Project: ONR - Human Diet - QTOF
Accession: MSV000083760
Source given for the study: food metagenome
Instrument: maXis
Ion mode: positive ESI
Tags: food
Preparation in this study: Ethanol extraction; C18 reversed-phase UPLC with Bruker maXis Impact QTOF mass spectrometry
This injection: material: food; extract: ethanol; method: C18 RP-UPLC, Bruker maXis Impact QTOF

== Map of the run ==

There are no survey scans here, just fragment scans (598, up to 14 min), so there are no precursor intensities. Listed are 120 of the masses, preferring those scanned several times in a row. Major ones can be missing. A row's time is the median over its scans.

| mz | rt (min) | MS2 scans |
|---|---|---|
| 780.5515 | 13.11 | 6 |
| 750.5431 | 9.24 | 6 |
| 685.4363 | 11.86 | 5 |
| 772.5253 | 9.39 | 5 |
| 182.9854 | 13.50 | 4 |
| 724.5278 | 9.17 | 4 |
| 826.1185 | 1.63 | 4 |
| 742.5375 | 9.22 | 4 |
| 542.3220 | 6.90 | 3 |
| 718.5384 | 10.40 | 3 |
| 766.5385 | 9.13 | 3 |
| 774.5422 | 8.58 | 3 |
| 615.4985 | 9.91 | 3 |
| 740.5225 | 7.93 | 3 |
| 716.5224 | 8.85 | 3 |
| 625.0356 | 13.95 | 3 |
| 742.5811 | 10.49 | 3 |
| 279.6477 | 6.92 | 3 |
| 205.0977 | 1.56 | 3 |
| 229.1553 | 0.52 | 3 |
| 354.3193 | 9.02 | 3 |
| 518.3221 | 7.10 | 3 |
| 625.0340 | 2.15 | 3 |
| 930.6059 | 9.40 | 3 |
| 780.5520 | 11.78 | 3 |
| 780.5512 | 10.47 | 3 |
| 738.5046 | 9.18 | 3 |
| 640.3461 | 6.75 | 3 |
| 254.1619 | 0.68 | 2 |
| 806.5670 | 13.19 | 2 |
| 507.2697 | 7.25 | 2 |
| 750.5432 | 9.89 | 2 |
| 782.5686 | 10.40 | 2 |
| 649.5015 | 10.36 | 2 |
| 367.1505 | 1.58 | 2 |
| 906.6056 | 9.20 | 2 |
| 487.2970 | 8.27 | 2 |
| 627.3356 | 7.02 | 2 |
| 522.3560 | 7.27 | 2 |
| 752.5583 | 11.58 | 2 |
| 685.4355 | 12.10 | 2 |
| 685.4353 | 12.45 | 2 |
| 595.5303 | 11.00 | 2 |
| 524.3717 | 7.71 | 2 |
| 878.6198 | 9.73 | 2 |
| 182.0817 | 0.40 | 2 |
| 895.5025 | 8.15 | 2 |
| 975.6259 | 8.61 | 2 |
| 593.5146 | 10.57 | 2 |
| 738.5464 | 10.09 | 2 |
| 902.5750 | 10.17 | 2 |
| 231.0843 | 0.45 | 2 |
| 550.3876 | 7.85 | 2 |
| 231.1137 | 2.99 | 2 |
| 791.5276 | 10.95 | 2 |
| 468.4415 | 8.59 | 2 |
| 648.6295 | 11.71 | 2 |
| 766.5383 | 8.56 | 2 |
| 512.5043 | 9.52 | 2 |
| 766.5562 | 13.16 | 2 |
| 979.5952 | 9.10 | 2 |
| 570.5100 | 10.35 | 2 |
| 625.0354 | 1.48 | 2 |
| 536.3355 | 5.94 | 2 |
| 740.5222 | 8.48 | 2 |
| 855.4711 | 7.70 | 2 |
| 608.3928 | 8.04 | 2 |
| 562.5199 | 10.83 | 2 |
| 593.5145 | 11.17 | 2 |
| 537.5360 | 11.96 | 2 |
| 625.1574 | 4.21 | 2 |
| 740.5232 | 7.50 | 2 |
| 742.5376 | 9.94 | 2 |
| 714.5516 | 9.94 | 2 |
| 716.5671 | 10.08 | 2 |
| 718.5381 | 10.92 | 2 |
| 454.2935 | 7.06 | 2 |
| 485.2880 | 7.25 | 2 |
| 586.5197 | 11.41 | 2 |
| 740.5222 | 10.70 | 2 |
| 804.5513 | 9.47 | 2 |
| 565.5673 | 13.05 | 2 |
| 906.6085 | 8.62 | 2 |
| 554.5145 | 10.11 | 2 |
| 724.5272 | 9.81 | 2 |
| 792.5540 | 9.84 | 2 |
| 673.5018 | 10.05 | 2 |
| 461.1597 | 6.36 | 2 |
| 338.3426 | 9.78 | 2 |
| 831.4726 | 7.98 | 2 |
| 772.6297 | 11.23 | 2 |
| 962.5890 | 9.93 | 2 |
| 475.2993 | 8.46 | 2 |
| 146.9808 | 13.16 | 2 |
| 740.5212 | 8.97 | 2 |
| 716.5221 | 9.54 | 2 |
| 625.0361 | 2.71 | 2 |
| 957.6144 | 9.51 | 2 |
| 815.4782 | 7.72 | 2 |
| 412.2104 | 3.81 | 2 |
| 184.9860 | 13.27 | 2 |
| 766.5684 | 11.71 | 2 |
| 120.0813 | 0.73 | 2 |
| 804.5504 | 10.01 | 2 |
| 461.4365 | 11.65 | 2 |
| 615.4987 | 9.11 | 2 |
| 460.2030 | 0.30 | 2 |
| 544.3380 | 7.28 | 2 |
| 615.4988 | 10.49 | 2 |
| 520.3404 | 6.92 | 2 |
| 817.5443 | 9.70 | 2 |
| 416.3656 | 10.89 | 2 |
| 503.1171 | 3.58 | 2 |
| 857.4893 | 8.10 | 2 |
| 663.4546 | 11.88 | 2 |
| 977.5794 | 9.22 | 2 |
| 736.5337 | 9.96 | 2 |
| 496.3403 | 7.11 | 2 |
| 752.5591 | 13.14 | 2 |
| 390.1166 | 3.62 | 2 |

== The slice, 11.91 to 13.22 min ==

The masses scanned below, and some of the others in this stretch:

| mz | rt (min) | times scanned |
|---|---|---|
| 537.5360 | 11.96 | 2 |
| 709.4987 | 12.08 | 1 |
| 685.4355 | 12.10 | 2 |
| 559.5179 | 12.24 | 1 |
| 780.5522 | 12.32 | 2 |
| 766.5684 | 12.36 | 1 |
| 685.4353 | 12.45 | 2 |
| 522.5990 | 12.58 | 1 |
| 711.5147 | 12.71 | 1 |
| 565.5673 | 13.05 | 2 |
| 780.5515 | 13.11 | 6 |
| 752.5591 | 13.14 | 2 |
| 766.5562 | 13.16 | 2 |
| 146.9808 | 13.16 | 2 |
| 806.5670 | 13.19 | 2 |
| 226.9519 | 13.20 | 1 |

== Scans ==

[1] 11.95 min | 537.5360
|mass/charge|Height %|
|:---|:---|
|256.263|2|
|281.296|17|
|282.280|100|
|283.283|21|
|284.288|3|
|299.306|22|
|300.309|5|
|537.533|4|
Tentatively N-[2-(hexadecanoylamino)ethyl]hexadecanamide, CCCCCCCCCCCCCCCC(=O)NCCNC(=O)CCCCCCCCCCCCCCC or a related isomer (C34H68N2O2, [M+H]+). Likely class: Fatty Acyls.

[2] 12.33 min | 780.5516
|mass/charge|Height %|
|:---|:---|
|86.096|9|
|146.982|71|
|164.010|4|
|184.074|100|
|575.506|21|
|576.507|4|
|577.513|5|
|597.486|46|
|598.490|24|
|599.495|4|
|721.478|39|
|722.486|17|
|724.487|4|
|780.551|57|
Ion formula probably C42H80NNaO8P+. Likely class: Glycerophospholipids.

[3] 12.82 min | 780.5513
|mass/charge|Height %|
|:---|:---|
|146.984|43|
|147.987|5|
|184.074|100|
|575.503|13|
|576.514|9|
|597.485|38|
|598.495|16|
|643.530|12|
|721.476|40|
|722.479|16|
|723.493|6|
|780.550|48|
Ion formula probably C42H80NNaO8P+. Likely class: Glycerophospholipids.

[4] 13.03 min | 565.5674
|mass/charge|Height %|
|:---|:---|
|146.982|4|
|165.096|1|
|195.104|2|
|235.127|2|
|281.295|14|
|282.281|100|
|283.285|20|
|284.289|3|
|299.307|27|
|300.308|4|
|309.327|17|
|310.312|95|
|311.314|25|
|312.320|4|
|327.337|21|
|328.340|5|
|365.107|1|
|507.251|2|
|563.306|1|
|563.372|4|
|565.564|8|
Tentatively N-[2-(hexadecanoylamino)ethyl]octadecanamide, CCCCCCCCCCCCCCCCCC(=O)NCCNC(=O)CCCCCCCCCCCCCCC or a related isomer (C36H72N2O2, [M+H]+). Likely class: Fatty Acyls.
Ranked candidates for C36H72N2O2 [M+H]+: N-[2-(hexadecanoylamino)ethyl]octadecanamide, CCCCCCCCCCCCCCCCCC(=O)NCCNC(=O)CCCCCCCCCCCCCCC (43%) | other (57%)

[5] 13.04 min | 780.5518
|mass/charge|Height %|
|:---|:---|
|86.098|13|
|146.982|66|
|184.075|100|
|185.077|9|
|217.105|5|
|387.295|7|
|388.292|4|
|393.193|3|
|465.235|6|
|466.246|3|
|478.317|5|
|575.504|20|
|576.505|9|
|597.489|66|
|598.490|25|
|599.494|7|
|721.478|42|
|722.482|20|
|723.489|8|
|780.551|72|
Ion formula probably C42H80NNaO8P+. Likely class: Glycerophospholipids.

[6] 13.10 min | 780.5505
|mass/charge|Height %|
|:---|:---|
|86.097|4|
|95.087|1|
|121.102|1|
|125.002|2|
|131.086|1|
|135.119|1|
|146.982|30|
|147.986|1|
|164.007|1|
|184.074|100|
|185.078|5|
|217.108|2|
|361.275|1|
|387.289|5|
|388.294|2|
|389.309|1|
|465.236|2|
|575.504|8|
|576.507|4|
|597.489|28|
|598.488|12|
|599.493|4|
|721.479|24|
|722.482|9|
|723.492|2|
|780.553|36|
Assigned product ions: 721.479 C39H71NaO8P+, 146.982 C2H5NaO4P+. Ion formula probably C42H80NNaO8P+. Likely class: Glycerophospholipids.

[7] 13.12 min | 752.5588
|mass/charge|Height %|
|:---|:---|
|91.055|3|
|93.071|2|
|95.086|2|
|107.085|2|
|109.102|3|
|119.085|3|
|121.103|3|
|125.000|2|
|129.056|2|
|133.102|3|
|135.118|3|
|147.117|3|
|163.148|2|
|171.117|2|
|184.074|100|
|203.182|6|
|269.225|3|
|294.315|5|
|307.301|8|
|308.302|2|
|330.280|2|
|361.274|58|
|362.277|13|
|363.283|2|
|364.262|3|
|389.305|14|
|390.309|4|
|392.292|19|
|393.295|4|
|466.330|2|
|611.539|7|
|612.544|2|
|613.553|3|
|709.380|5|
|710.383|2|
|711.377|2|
Ion formula C43H79NO7P+; adduct and structure open. Likely class: Glycerophospholipids.

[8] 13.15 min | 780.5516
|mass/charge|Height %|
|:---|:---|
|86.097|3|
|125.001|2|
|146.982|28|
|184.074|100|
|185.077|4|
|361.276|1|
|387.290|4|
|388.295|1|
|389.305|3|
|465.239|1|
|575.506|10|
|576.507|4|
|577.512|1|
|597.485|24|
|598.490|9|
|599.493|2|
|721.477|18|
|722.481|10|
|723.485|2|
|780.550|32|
Ion formula probably C42H80NNaO8P+. Likely class: Glycerophospholipids.

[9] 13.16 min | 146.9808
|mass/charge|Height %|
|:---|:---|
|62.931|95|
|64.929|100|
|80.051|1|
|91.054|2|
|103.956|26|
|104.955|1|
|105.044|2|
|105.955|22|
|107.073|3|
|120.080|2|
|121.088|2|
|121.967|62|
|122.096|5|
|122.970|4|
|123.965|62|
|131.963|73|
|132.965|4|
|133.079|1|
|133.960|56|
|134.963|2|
Reads as inorganic or metal-containing ion.

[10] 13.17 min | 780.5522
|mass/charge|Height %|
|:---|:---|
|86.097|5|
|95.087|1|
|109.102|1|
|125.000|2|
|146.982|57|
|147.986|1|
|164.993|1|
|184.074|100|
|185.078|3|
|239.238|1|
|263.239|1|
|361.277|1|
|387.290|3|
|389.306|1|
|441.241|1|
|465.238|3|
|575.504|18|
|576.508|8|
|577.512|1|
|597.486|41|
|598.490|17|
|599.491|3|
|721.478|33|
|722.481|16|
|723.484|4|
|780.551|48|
Ion formula probably C42H80NNaO8P+. Likely class: Glycerophospholipids.

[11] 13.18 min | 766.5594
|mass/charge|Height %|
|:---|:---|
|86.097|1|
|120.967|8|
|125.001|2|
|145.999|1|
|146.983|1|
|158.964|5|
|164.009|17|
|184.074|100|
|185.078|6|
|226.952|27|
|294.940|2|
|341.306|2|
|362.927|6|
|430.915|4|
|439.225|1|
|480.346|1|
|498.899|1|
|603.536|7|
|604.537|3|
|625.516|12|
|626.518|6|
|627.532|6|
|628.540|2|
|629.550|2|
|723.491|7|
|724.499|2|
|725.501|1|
Ion formula probably C40H81NO10P+. Likely class: Glycerophospholipids. Another ion of the same compound would help confirm this.

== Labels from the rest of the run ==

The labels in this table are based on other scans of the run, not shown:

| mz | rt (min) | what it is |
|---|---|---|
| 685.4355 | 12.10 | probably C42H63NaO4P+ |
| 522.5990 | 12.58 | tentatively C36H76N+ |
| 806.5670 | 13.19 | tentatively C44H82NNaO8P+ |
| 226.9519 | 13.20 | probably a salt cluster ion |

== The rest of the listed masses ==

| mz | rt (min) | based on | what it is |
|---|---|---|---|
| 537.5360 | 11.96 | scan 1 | tentatively N-[2-(hexadecanoylamino)ethyl]hexadecanamide or an isomer, C34H68N2O2 [M+H]+, usually a lab contaminant |
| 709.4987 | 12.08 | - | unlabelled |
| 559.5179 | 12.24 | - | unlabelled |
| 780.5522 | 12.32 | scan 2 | tentatively C42H80NNaO8P+ |
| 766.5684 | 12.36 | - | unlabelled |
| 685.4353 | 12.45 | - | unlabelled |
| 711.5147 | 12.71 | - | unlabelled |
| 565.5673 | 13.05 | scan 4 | tentatively N-[2-(hexadecanoylamino)ethyl]octadecanamide or an isomer, C36H72N2O2 [M+H]+, usually a lab contaminant |
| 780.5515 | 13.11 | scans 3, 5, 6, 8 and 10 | tentatively C42H80NNaO8P+ |
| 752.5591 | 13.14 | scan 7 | C43H79NO7P+ |
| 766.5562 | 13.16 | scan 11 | tentatively C40H81NO10P+ |
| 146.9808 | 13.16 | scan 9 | probably an inorganic or metal-containing ion |